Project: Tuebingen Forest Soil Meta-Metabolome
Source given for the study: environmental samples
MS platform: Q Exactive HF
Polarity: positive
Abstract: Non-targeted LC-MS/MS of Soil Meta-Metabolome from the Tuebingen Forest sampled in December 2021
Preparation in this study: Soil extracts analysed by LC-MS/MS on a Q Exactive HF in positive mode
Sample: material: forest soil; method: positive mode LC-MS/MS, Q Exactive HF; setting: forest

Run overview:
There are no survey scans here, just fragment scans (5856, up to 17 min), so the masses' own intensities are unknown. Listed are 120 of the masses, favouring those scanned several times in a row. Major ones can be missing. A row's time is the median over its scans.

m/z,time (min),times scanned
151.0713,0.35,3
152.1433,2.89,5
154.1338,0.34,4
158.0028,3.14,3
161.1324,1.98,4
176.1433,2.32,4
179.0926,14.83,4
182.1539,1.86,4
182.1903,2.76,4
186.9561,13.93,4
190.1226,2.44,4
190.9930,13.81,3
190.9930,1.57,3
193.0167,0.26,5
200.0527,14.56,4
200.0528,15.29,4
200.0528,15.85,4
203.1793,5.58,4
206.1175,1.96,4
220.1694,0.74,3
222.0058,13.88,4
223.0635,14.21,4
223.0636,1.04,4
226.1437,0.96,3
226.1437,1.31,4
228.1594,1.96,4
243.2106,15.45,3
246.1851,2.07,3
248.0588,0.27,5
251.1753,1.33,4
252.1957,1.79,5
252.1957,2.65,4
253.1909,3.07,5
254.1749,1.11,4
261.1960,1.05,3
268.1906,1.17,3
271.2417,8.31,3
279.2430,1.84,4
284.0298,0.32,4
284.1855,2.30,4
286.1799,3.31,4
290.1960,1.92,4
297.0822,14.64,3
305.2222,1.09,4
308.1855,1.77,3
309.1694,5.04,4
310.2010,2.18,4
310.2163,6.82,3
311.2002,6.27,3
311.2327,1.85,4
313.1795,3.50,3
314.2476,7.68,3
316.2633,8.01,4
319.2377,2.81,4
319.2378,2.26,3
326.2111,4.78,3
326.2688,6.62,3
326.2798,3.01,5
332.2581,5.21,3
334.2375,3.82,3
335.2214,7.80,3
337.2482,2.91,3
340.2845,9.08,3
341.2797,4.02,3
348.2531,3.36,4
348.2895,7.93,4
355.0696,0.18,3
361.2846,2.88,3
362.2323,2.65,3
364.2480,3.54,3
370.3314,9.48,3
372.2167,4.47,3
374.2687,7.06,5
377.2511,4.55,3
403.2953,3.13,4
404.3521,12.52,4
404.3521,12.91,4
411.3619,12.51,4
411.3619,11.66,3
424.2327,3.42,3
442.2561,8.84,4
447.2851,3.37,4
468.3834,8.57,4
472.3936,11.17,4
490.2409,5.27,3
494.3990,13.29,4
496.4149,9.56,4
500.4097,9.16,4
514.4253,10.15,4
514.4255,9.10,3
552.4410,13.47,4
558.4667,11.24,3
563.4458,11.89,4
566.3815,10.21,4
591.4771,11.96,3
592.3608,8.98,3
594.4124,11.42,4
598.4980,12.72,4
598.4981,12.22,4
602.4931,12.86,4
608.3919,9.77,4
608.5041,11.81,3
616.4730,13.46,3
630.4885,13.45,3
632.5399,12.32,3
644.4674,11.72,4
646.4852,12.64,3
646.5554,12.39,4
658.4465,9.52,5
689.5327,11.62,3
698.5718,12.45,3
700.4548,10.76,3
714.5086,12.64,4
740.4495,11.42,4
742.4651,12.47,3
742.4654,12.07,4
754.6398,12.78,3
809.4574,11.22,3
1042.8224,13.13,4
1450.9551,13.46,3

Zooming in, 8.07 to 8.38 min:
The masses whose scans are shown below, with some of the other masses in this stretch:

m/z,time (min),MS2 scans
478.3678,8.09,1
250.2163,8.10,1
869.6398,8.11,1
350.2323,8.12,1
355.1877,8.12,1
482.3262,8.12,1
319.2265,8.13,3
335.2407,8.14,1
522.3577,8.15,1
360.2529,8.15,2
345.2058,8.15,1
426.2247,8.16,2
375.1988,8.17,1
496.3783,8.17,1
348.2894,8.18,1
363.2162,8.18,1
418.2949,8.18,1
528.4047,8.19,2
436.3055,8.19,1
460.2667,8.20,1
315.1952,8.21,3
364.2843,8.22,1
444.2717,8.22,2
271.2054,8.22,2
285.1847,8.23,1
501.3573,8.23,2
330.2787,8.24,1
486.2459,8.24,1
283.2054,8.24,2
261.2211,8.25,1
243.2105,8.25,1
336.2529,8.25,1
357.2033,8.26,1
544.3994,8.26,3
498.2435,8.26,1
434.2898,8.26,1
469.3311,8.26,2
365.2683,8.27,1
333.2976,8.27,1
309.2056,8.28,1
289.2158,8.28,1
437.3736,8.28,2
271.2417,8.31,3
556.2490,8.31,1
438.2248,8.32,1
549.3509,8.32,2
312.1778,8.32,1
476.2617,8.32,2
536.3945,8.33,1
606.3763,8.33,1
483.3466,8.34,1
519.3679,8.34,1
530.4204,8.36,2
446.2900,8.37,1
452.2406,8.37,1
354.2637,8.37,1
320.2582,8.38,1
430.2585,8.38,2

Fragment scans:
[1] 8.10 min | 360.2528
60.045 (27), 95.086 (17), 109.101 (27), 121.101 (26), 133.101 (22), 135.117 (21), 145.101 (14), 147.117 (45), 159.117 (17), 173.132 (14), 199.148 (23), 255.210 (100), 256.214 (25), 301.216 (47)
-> Ion C22H34NO3+, likely [M+H]+ of C22H33NO3; structure open. Confidence 0.96.
Peak formulas, by exact mass: 60.045 C2H6NO+ | 95.086 C7H11+ | 109.101 C8H13+ | 199.148 C15H19+ | 255.210 C19H27+ | 301.216 C20H29O2+ loss of C2H5NO

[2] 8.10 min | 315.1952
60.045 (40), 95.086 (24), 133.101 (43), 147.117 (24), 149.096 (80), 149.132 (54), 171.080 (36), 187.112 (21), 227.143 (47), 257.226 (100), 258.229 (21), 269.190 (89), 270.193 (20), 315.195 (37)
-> Ion formula C20H27O3+; adduct and structure open. Confidence 1.00.
Peak formulas, by exact mass: 95.086 C7H11+ | 149.096 C10H13O+ | 171.080 C12H11O+ | 187.112 C13H15O+ | 227.143 C16H19O+ loss of C4H8O2 | 269.190 C19H25O+ loss of CH2O2 | 315.195 C20H27O3+ precursor

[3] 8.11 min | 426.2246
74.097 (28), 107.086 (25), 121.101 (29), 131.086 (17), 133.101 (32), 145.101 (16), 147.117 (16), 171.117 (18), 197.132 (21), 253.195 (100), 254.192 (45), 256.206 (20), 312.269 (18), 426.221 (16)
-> Best ion formula, uncertain: C23H33NNaO5+. Another ion of the same compound would help confirm this. Confidence 0.84.
Peak formulas, by exact mass: 74.097 C4H12N+ | 107.086 C8H11+ | 197.132 C15H17+ | 253.195 C19H25+ | 256.206 C18H26N+ | 426.221 C23H33NNaO5+ precursor

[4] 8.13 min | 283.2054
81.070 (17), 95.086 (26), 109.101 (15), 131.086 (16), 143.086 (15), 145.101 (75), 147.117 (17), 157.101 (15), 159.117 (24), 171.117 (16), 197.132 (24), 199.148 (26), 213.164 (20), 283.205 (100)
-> Ion formula C20H27O+; adduct and structure open. Confidence 1.00.
Peak formulas, by exact mass: 81.070 C6H9+ | 95.086 C7H11+ | 109.101 C8H13+ | 143.086 C11H11+ | 197.132 C15H17+ loss of C5H10O | 199.148 C15H19+ loss of C5H8O | 213.164 C16H21+ loss of C4H6O | 283.205 C20H27O+ precursor

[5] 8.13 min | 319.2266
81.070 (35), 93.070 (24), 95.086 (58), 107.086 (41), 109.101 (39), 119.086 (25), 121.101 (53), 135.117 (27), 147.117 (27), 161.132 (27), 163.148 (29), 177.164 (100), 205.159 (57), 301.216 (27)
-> Ion formula C20H31O3+; adduct and structure open. Confidence 1.00.
Peak formulas, by exact mass: 81.070 C6H9+ | 93.070 C7H9+ | 95.086 C7H11+ | 107.086 C8H11+ | 109.101 C8H13+ | 119.086 C9H11+ | 163.148 C12H19+ | 177.164 C13H21+ | 205.159 C14H21O+ | 301.216 C20H29O2+ loss of H2O

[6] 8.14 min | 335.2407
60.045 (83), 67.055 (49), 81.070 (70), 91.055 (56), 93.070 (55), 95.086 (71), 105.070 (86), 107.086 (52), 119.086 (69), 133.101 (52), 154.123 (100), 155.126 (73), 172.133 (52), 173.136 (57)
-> Ion formula C20H32NO3+; adduct and structure open. The selected precursor is its M+1 isotope peak. Confidence 0.98.

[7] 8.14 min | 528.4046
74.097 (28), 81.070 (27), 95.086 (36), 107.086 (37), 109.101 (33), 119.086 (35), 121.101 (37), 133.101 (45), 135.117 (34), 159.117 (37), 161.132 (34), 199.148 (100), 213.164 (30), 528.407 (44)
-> Ion formula C33H54NO4+; adduct and structure open. Confidence 0.96.
Peak formulas, by exact mass: 74.097 C4H12N+ | 81.070 C6H9+ | 95.086 C7H11+ | 107.086 C8H11+ | 109.101 C8H13+ | 119.086 C9H11+ | 199.148 C15H19+ | 213.164 C16H21+ | 528.407 C33H54NO4+ precursor

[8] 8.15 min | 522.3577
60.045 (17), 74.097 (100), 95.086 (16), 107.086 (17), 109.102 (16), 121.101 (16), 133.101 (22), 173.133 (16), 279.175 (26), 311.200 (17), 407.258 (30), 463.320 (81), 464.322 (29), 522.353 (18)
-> By mass alone: 109.102 C8H13+, 107.086 C8H11+, 95.086 C7H11+.

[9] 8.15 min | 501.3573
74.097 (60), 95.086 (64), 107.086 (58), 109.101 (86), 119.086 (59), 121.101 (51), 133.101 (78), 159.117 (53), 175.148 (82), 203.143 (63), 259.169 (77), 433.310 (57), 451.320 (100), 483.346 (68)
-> Ion C31H49O5+, likely [M+H]+ of C31H48O5; structure open. Confidence 0.85. Likely class: Prenol lipids.
Peak formulas, by exact mass: 95.086 C7H11+ | 107.086 C8H11+ | 109.101 C8H13+ | 119.086 C9H11+ | 175.148 C13H19+ | 203.143 C14H19O+ | 259.169 C17H23O2+ | 433.310 C30H41O2+ | 451.320 C30H43O3+

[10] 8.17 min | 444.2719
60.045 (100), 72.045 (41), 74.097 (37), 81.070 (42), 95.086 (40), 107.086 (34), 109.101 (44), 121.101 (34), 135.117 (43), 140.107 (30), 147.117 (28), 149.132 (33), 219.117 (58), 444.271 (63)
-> Best ion formula, uncertain: C24H39NNaO5+. Another ion of the same compound would help confirm this. Confidence 0.81.
Peak formulas, by exact mass: 60.045 C2H6NO+ | 72.045 C3H6NO+ | 74.097 C4H12N+ | 81.070 C6H9+ | 95.086 C7H11+ | 107.086 C8H11+ | 109.101 C8H13+ | 140.107 C8H14NO+ | 219.117 C17H15+ | 444.271 C24H39NNaO5+ precursor

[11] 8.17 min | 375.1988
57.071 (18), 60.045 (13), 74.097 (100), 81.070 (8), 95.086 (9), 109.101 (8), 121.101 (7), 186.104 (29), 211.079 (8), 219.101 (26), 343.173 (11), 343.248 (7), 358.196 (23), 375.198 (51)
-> Precursor loses CH4O to 343.173. By mass alone: 109.101 C8H13+, 95.086 C7H11+, 81.070 C6H9+.

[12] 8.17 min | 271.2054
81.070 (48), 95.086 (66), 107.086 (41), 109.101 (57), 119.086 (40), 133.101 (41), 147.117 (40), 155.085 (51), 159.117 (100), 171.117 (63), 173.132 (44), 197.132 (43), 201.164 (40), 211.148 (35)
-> Ion formula C19H27O+; adduct and structure open. Confidence 1.00.
Peak formulas, by exact mass: 81.070 C6H9+ | 95.086 C7H11+ | 107.086 C8H11+ | 109.101 C8H13+ | 119.086 C9H11+ | 155.085 C12H11+ | 197.132 C15H17+ loss of C4H10O | 201.164 C15H21+ loss of C4H6O | 211.148 C16H19+ loss of C3H8O

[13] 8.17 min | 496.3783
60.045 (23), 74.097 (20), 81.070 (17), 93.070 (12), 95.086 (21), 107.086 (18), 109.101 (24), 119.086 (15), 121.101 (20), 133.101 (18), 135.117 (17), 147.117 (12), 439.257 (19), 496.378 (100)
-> Ion formula C32H50NO3+; adduct and structure open. Confidence 1.00.
Peak formulas, by exact mass: 60.045 C2H6NO+ | 74.097 C4H12N+ | 81.070 C6H9+ | 93.070 C7H9+ | 95.086 C7H11+ | 107.086 C8H11+ | 109.101 C8H13+ | 119.086 C9H11+ | 496.378 C32H50NO3+ precursor

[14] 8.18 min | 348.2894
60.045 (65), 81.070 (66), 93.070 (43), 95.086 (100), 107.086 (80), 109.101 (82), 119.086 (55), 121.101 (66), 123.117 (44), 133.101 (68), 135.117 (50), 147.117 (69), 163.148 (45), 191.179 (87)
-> Ion formula C22H38NO2+; adduct and structure open. Confidence 0.96.
Peak formulas, by exact mass: 60.045 C2H6NO+ | 81.070 C6H9+ | 93.070 C7H9+ | 95.086 C7H11+ | 107.086 C8H11+ | 109.101 C8H13+ | 119.086 C9H11+ | 163.148 C12H19+ | 191.179 C14H23+

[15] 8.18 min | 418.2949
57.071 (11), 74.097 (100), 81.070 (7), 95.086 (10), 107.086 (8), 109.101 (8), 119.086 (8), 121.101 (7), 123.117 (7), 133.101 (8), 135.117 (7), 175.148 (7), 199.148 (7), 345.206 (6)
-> Ion formula C25H40NO4+; adduct and structure open. Confidence 0.99.
Peak formulas, by exact mass: 57.071 C4H9+ | 81.070 C6H9+ | 95.086 C7H11+ | 107.086 C8H11+ | 109.101 C8H13+ | 119.086 C9H11+ | 175.148 C13H19+ | 199.148 C15H19+ | 345.206 C21H29O4+ loss of C4H11N

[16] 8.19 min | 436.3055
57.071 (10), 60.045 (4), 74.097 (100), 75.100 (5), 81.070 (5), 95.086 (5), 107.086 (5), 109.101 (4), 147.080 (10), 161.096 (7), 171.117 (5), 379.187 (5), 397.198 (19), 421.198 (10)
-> Best ion formula, uncertain: C25H42NO5+. Confidence 0.79.
Peak formulas, by exact mass: 57.071 C4H9+ | 60.045 C2H6NO+ | 74.097 C4H12N+ | 81.070 C6H9+ | 95.086 C7H11+ | 107.086 C8H11+ | 109.101 C8H13+ | 147.080 C10H11O+ | 161.096 C11H13O+

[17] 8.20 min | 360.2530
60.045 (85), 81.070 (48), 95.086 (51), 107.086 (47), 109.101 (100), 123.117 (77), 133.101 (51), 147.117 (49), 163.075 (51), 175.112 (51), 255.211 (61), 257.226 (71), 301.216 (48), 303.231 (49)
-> Ion formula C22H34NO3+; adduct and structure open. Confidence 1.00.
Peak formulas, by exact mass: 60.045 C2H6NO+ | 81.070 C6H9+ | 95.086 C7H11+ | 107.086 C8H11+ | 109.101 C8H13+ | 163.075 C10H11O2+ | 175.112 C12H15O+ | 255.211 C19H27+ | 257.226 C19H29+ | 301.216 C20H29O2+ loss of C2H5NO | 303.231 C20H31O2+ loss of C2H3NO

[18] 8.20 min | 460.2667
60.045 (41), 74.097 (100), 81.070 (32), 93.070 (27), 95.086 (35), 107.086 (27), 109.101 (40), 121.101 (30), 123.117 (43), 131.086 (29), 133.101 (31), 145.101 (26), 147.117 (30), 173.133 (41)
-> Best ion formula, uncertain: C24H39NNaO6+. Another ion of the same compound would help confirm this. Confidence 0.88.
Peak formulas, by exact mass: 60.045 C2H6NO+ | 74.097 C4H12N+ | 81.070 C6H9+ | 93.070 C7H9+ | 95.086 C7H11+ | 107.086 C8H11+ | 109.101 C8H13+

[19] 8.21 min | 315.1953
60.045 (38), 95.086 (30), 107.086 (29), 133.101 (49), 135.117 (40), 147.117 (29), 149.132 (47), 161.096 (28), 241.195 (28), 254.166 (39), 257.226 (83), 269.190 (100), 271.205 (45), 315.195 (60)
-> Ion formula C20H27O3+; adduct and structure open. Confidence 1.00.
Peak formulas, by exact mass: 95.086 C7H11+ | 107.086 C8H11+ | 161.096 C11H13O+ | 241.195 C18H25+ loss of C2H2O3 | 254.166 C18H22O+• | 269.190 C19H25O+ loss of CH2O2 | 271.205 C19H27O+ loss of CO2 | 315.195 C20H27O3+ precursor

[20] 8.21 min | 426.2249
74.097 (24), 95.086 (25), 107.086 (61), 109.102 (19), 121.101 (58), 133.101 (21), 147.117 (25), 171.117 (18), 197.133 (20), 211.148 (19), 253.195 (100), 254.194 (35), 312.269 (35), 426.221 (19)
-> Ion formula C23H33NNaO5+; adduct and structure open. Another ion of the same compound would help confirm this. Confidence 0.93.
Peak formulas, by exact mass: 74.097 C4H12N+ | 95.086 C7H11+ | 107.086 C8H11+ | 109.102 C8H13+ | 197.133 C15H17+ | 211.148 C16H19+ | 253.195 C19H25+ | 426.221 C23H33NNaO5+ precursor

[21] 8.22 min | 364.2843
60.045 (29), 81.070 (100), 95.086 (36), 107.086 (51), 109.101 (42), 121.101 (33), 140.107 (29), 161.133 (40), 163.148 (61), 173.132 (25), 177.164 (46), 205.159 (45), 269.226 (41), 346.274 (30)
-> Ion formula C22H38NO3+; adduct and structure open. Confidence 1.00.
Peak formulas, by exact mass: 60.045 C2H6NO+ | 81.070 C6H9+ | 95.086 C7H11+ | 107.086 C8H11+ | 109.101 C8H13+ | 140.107 C8H14NO+ | 163.148 C12H19+ | 177.164 C13H21+ | 205.159 C14H21O+ | 269.226 C20H29+ | 346.274 C22H36NO2+ loss of H2O

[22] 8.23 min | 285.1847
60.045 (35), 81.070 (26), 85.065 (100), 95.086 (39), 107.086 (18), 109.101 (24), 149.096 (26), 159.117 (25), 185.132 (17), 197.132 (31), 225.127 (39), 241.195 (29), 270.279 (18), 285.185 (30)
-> Ion formula C19H25O2+; adduct and structure open. Confidence 0.99.
Peak formulas, by exact mass: 81.070 C6H9+ | 85.065 C5H9O+ | 95.086 C7H11+ | 107.086 C8H11+ | 109.101 C8H13+ | 149.096 C10H13O+ | 197.132 C15H17+ loss of C4H8O2 | 225.127 C16H17O+ loss of C3H8O | 241.195 C18H25+ loss of CO2 | 285.185 C19H25O2+ precursor

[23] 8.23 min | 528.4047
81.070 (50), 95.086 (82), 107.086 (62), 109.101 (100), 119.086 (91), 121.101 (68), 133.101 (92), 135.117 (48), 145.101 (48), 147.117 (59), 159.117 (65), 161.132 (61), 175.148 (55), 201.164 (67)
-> Best ion formula, uncertain: C33H54NO4+. Confidence 0.69.
Peak formulas, by exact mass: 81.070 C6H9+ | 95.086 C7H11+ | 107.086 C8H11+ | 109.101 C8H13+ | 119.086 C9H11+ | 175.148 C13H19+ | 201.164 C15H21+

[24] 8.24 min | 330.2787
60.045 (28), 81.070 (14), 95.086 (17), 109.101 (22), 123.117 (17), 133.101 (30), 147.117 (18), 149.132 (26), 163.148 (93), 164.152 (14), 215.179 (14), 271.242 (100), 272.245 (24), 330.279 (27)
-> Ion formula C22H36NO+; adduct and structure open. Confidence 0.97.
Peak formulas, by exact mass: 60.045 C2H6NO+ | 81.070 C6H9+ | 95.086 C7H11+ | 109.101 C8H13+ | 163.148 C12H19+ | 215.179 C16H23+ | 271.242 C20H31+ loss of C2H5NO | 330.279 C22H36NO+ precursor

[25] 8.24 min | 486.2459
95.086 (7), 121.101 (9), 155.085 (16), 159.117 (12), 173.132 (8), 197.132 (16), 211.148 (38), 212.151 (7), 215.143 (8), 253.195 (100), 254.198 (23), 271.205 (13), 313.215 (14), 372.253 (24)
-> By mass alone: 155.085 C12H11+, 95.086 C7H11+.

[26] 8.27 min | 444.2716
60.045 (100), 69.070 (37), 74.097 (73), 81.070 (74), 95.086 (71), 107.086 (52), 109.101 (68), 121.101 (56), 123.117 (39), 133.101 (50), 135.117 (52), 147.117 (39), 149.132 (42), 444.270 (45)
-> Ion formula C24H39NNaO5+; adduct and structure open. Another ion of the same compound would help confirm this. Confidence 0.90.
Peak formulas, by exact mass: 60.045 C2H6NO+ | 69.070 C5H9+ | 74.097 C4H12N+ | 81.070 C6H9+ | 95.086 C7H11+ | 107.086 C8H11+ | 109.101 C8H13+ | 444.270 C24H39NNaO5+ precursor

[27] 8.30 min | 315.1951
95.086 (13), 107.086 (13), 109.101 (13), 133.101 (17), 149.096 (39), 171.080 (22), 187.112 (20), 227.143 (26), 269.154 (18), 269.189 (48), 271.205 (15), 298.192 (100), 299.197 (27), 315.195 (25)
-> Ion formula C20H27O3+; adduct and structure open. Confidence 1.00.
Peak formulas, by exact mass: 95.086 C7H11+ | 107.086 C8H11+ | 109.101 C8H13+ | 149.096 C10H13O+ | 171.080 C12H11O+ | 187.112 C13H15O+ | 227.143 C16H19O+ loss of C4H8O2 | 269.154 C18H21O2+ loss of C2H6O | 269.189 C19H25O+ loss of CH2O2 | 271.205 C19H27O+ loss of CO2 | 298.192 C20H26O2+• | 315.195 C20H27O3+ precursor

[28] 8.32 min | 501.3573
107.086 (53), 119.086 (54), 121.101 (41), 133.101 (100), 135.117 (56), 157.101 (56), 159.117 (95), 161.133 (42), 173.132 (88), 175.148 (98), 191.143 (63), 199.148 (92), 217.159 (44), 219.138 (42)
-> Ion C31H49O5+, likely [M+H]+ of C31H48O5; structure open. Confidence 0.83.
Peak formulas, by exact mass: 107.086 C8H11+ | 119.086 C9H11+ | 175.148 C13H19+ | 191.143 C13H19O+ | 199.148 C15H19+ | 217.159 C15H21O+ | 219.138 C14H19O2+

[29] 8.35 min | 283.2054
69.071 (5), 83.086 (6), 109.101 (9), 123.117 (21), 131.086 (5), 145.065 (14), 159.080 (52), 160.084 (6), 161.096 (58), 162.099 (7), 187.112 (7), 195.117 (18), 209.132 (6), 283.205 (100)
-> Ion formula C20H27O+; adduct and structure open. Confidence 1.00.
Peak formulas, by exact mass: 69.071 C5H9+ | 83.086 C6H11+ | 109.101 C8H13+ | 145.065 C10H9O+ | 159.080 C11H11O+ | 161.096 C11H13O+ | 187.112 C13H15O+ loss of C7H12 | 195.117 C15H15+ loss of C5H12O | 209.132 C16H17+ loss of C4H10O | 283.205 C20H27O+ precursor

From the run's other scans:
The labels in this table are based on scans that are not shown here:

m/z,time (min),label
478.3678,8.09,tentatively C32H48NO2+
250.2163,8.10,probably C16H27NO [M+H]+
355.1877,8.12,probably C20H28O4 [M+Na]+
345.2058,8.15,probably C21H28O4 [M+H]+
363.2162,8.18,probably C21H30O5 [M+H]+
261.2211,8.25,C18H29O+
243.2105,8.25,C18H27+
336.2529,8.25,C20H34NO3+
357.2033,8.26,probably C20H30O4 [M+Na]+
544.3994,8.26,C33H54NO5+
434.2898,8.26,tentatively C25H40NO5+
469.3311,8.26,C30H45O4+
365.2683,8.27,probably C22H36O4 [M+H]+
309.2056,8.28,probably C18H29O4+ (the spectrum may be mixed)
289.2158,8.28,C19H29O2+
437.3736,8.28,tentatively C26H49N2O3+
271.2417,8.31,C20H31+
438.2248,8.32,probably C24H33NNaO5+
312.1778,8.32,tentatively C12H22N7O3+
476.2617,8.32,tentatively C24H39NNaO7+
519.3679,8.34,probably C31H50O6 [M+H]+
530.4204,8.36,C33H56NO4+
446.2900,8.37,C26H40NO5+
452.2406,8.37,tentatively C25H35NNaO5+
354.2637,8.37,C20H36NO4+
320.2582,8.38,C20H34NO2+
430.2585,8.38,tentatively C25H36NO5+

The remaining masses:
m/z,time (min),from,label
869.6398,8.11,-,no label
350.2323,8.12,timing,probably [M+NH4]+ of the molecule that gives 355.1877 (C20H28O4)
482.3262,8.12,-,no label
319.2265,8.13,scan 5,C20H31O3+
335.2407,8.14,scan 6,perhaps an isotope peak of C20H32NO3+
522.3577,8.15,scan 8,no label
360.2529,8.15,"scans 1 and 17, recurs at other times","probably C22H33NO3 [M+H]+ (perhaps background, or a peak's tail)"
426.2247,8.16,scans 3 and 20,tentatively C23H33NNaO5+
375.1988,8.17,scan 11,no label
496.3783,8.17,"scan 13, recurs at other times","C32H50NO3+ (perhaps background, or a peak's tail)"
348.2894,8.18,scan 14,C22H38NO2+
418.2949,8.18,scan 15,C25H40NO4+
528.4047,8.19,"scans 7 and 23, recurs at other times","C33H54NO4+ (perhaps background, or a peak's tail)"
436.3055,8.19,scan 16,tentatively C25H42NO5+
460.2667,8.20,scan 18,tentatively C24H39NNaO6+
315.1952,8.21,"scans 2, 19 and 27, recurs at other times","C20H27O3+ (perhaps background, or a peak's tail)"
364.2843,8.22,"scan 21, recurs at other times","C22H38NO3+ (perhaps background, or a peak's tail)"
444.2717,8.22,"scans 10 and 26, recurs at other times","tentatively C24H39NNaO5+ (perhaps background, or a peak's tail)"
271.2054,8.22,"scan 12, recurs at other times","C19H27O+ (perhaps background, or a peak's tail)"
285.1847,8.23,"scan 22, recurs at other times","C19H25O2+ (perhaps background, or a peak's tail)"
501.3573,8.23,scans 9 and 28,probably C31H48O5 [M+H]+
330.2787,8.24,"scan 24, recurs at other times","C22H36NO+ (perhaps background, or a peak's tail)"
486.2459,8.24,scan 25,no label
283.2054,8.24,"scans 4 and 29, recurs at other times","C20H27O+ (perhaps background, or a peak's tail)"
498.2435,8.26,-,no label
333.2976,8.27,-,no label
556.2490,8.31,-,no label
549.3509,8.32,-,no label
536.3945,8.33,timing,probably [M+NH4]+ of the molecule that gives 519.3679 (C31H50O6)
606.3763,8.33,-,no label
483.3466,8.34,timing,probably [M+H-2H2O]+ of the molecule that gives 519.3679 (C31H50O6)

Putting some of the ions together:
- At 8.12 min, 2 masses probably come from one molecule, C20H28O4: 355.1877 [M+Na]+ and 350.2323 [M+NH4]+.
- At 8.34 min, 3 masses probably come from one molecule, C31H50O6: 519.3679 [M+H]+, 536.3945 [M+NH4]+ and 483.3466 [M+H-2H2O]+.